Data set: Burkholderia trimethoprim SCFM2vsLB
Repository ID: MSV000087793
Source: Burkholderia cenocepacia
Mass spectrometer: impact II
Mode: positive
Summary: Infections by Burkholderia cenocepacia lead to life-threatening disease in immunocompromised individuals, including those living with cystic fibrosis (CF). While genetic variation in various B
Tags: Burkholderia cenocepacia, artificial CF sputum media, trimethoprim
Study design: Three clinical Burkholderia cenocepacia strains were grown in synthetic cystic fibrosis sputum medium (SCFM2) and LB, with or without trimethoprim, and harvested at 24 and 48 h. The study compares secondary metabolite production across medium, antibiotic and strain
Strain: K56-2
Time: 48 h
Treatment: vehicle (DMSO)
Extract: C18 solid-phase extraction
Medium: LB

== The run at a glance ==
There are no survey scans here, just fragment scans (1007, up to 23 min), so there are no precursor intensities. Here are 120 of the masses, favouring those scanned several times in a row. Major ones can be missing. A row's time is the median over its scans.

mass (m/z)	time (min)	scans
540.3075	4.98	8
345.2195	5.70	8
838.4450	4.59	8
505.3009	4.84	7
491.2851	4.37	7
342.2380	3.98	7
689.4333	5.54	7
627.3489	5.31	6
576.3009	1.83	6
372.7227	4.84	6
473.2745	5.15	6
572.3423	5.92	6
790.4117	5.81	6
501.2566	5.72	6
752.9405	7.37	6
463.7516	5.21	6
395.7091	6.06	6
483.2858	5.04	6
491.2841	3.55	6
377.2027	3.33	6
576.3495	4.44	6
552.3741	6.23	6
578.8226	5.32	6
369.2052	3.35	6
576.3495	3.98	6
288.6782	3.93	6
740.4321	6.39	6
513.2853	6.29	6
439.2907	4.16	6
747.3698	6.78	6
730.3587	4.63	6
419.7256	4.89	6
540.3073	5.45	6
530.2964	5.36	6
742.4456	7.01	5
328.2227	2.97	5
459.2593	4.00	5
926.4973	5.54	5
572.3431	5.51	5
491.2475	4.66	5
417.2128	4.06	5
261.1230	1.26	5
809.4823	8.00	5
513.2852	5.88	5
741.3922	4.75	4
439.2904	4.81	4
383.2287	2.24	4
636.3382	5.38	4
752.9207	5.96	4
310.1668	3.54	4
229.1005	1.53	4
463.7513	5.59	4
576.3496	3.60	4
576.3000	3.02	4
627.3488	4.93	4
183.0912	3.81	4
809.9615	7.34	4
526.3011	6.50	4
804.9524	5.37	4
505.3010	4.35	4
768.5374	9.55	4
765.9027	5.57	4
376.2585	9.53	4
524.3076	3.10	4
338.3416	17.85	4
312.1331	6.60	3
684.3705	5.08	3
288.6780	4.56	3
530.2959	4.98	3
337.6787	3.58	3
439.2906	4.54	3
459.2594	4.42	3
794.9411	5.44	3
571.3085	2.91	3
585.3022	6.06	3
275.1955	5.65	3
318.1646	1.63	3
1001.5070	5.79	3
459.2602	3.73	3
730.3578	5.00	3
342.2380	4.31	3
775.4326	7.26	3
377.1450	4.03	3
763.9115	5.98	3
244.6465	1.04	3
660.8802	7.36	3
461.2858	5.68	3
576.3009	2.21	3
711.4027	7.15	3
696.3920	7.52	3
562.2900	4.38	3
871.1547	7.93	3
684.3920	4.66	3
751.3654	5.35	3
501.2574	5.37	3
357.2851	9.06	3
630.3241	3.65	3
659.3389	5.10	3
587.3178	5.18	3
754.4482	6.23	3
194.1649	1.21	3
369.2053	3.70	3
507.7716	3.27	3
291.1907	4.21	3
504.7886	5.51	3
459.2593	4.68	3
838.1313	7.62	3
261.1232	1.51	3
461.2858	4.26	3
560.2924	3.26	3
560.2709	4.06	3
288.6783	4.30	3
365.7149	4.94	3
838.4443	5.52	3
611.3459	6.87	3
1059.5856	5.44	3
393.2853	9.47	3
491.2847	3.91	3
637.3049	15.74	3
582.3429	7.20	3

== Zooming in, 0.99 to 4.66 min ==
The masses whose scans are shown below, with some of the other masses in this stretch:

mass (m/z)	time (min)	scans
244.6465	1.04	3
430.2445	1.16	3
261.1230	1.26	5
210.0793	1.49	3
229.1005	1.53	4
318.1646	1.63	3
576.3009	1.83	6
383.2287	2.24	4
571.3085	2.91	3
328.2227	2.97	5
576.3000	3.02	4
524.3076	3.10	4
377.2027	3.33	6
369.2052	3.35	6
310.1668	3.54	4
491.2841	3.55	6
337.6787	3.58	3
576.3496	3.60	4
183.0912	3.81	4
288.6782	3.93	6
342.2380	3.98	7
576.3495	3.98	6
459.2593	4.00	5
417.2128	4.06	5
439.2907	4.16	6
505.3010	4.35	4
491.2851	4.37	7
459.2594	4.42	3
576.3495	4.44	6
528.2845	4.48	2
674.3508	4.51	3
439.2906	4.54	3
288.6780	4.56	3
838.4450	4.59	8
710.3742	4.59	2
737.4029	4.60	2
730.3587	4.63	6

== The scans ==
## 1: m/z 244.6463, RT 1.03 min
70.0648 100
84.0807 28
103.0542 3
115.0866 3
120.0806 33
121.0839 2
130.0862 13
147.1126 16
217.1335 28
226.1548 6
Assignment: Unassigned.

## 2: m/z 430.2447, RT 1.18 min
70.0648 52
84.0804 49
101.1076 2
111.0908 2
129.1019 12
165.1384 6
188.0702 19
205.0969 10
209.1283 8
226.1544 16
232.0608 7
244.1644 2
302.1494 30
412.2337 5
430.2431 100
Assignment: [M+H]+ of C22H31N5O4; probably NCCCCC(N)C(=O)N1CCCC1C(=O)NC(Cc1c[nH]c2ccccc12)C(=O)O or a near isomer. Likely class: Carboxylic acids and derivatives.

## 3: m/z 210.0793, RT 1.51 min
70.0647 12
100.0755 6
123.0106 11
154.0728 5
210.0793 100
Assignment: [M+H]+ of C7H15NO4S, probably 3[N-Morpholino]propane sulfonic acid, O=S(=O)(O)CCCN1CCOCC1.
Structure candidates for C7H15NO4S [M+H]+, most likely first:
  3[N-Morpholino]propane sulfonic acid, O=S(=O)(O)CCCN1CCOCC1: 0.83
  none of these: 0.17

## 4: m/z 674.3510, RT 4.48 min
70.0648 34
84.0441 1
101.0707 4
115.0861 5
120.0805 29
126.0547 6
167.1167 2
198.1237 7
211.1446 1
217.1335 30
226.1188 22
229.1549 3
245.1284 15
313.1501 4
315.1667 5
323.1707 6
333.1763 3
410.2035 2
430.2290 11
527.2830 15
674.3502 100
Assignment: [M+H]+ of C32H47N7O9; probably CC(C)C(NC(=O)C(CO)NC(=O)C(CCC(N)=O)NC(=O)C1CCCN1C(=O)C1CCCN1C(=O)C(N)Cc1ccccc1)C(=O)O or a near isomer. Likely class: Polypeptides.

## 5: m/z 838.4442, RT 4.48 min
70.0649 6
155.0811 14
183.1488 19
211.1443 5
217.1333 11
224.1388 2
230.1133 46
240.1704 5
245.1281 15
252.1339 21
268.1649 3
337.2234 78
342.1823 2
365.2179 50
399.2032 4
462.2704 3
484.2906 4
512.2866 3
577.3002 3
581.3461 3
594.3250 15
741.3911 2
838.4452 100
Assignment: Ion C41H60N9O10+, likely [M+H]+ of C41H59N9O10; structure open. Likely class: Peptidomimetics.
Structure candidates for C41H59N9O10 [M+H]+, most likely first:
  CCC(C)C(NC(=O)C1CCCN1C(=O)CNC(=O)C1CCCN1C(=O)C(Cc1ccccc1)NC(=O)C1CCCN1)C(=O)N1CCCC1C(=O)NC(CC(N)=O)C(=O)O: 0.43
  CC(C)CC(NC(=O)C1CCCN1C(=O)CNC(=O)C1CCCN1C(=O)C(Cc1ccccc1)NC(=O)C1CCCN1)C(=O)N1CCCC1C(=O)NC(CC(N)=O)C(=O)O (in silico): 0.03
  none of these: 0.54

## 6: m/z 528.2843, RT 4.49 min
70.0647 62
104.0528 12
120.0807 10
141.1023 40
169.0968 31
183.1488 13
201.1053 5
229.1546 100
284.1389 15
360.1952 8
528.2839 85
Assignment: Ion C24H42N5O6S+, likely [M+H]+ of C24H41N5O6S; structure open.

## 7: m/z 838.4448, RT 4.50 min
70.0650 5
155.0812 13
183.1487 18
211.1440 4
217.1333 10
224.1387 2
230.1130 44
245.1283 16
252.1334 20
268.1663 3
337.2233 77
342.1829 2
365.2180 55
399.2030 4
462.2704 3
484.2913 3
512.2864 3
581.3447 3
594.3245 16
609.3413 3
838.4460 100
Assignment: Ion C41H60N9O10+, likely [M+H]+ of C41H59N9O10; structure open. Likely class: Peptidomimetics.
Structure candidates for C41H59N9O10 [M+H]+, most likely first:
  CCC(C)C(NC(=O)C1CCCN1C(=O)CNC(=O)C1CCCN1C(=O)C(Cc1ccccc1)NC(=O)C1CCCN1)C(=O)N1CCCC1C(=O)NC(CC(N)=O)C(=O)O: 0.43
  CC(C)CC(NC(=O)C1CCCN1C(=O)CNC(=O)C1CCCN1C(=O)C(Cc1ccccc1)NC(=O)C1CCCN1)C(=O)N1CCCC1C(=O)NC(CC(N)=O)C(=O)O (in silico): 0.03
  none of these: 0.54

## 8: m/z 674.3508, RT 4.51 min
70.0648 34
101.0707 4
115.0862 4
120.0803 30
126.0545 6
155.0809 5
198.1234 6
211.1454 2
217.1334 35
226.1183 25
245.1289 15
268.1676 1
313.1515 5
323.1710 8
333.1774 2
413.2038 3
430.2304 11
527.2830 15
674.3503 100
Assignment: [M+H]+ of C32H47N7O9; probably CC(C)C(NC(=O)C(CO)NC(=O)C(CCC(N)=O)NC(=O)C1CCCN1C(=O)C1CCCN1C(=O)C(N)Cc1ccccc1)C(=O)O or a near isomer. Likely class: Polypeptides.

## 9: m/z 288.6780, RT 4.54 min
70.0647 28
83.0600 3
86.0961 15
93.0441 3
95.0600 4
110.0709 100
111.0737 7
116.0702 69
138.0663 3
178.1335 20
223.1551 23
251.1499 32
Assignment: By mass alone: 86.0961 C5H12N+, 70.0647 C4H8N+. Possible markers: 86.0961 (leucine or isoleucine immonium), 70.0647 (proline immonium).

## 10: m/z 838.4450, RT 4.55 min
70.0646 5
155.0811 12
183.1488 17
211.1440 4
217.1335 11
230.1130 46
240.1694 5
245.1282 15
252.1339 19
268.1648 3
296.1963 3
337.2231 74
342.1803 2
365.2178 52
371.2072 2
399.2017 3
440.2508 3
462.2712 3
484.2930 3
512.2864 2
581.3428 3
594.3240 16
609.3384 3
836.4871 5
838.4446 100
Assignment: Ion C41H60N9O10+, likely [M+H]+ of C41H59N9O10; structure open. Likely class: Peptidomimetics.
Structure candidates for C41H59N9O10 [M+H]+, most likely first:
  CCC(C)C(NC(=O)C1CCCN1C(=O)CNC(=O)C1CCCN1C(=O)C(Cc1ccccc1)NC(=O)C1CCCN1)C(=O)N1CCCC1C(=O)NC(CC(N)=O)C(=O)O: 0.43
  CC(C)CC(NC(=O)C1CCCN1C(=O)CNC(=O)C1CCCN1C(=O)C(Cc1ccccc1)NC(=O)C1CCCN1)C(=O)N1CCCC1C(=O)NC(CC(N)=O)C(=O)O (in silico): 0.03
  none of these: 0.54

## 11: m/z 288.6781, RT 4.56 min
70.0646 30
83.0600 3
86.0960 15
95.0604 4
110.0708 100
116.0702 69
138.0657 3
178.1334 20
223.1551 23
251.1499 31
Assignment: By mass alone: 86.0960 C5H12N+, 70.0646 C4H8N+. Possible markers: 86.0960 (leucine or isoleucine immonium), 70.0646 (proline immonium).

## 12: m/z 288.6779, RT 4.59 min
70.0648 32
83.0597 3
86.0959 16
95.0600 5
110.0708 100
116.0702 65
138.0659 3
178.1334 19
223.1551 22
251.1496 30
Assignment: By mass alone: 86.0959 C5H12N+, 70.0648 C4H8N+. Possible markers: 86.0959 (leucine or isoleucine immonium), 70.0648 (proline immonium).

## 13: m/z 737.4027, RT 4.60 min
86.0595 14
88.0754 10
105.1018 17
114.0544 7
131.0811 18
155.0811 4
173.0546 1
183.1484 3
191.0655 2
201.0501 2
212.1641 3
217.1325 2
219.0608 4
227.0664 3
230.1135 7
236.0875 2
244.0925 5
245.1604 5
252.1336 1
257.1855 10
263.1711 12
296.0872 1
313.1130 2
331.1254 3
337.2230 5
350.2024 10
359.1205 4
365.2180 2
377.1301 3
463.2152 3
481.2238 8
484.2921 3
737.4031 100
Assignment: By mass alone: 105.1018 C4H13N2O+, 88.0754 C4H10NO+, 86.0595 C4H8NO+.

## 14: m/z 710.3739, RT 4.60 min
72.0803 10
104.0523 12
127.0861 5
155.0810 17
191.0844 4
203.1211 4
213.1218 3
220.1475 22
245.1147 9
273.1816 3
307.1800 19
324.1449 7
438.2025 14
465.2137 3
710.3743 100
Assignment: Ion formula probably C29H56N7O11S+. A better scan would help confirm this.

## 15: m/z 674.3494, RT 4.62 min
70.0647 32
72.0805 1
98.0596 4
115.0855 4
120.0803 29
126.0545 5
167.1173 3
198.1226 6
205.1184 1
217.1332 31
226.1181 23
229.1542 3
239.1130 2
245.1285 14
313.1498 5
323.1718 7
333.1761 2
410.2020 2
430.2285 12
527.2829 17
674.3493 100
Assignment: [M+H]+ of C32H47N7O9; probably CC(C)C(NC(=O)C(CO)NC(=O)C(CCC(N)=O)NC(=O)C1CCCN1C(=O)C1CCCN1C(=O)C(N)Cc1ccccc1)C(=O)O or a near isomer. Likely class: Polypeptides.

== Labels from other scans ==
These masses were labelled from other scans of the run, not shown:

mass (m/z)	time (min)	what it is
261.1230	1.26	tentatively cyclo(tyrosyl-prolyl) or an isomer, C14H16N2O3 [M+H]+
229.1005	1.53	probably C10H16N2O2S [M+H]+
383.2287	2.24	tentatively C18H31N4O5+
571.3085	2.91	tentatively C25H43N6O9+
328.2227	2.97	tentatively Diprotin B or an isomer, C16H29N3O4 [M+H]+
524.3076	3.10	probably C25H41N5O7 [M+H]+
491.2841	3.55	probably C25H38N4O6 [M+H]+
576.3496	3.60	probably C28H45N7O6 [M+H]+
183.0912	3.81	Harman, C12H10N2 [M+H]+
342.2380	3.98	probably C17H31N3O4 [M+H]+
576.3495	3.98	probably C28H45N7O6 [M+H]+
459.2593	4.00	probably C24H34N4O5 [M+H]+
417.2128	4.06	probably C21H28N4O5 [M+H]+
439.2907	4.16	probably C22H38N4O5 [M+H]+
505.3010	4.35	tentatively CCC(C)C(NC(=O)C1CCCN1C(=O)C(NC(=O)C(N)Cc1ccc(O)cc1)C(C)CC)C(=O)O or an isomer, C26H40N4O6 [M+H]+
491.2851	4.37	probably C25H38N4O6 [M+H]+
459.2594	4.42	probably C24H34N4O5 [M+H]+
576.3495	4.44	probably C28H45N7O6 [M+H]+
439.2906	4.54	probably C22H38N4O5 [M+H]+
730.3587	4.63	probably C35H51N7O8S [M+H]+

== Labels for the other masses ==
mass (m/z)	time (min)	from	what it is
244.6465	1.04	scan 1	unknown
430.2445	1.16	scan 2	likely NCCCCC(N)C(=O)N1CCCC1C(=O)NC(Cc1c[nH]c2ccccc12)C(=O)O or an isomer, C22H31N5O4 [M+H]+
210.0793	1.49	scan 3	likely 3[N-Morpholino]propane sulfonic acid, C7H15NO4S [M+H]+, usually a lab contaminant
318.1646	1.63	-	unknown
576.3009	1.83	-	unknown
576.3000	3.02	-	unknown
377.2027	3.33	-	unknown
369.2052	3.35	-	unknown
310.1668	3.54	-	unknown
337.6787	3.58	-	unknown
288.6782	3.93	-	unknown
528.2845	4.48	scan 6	probably C24H41N5O6S [M+H]+
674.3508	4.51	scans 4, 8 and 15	likely CC(C)C(NC(=O)C(CO)NC(=O)C(CCC(N)=O)NC(=O)C1CCCN1C(=O)C1CCCN1C(=O)C(N)Cc1ccccc1)C(=O)O or an isomer, C32H47N7O9 [M+H]+
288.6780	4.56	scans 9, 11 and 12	unknown
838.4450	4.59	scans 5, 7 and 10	probably C41H59N9O10 [M+H]+
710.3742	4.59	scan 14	tentatively C29H56N7O11S+
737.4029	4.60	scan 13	unknown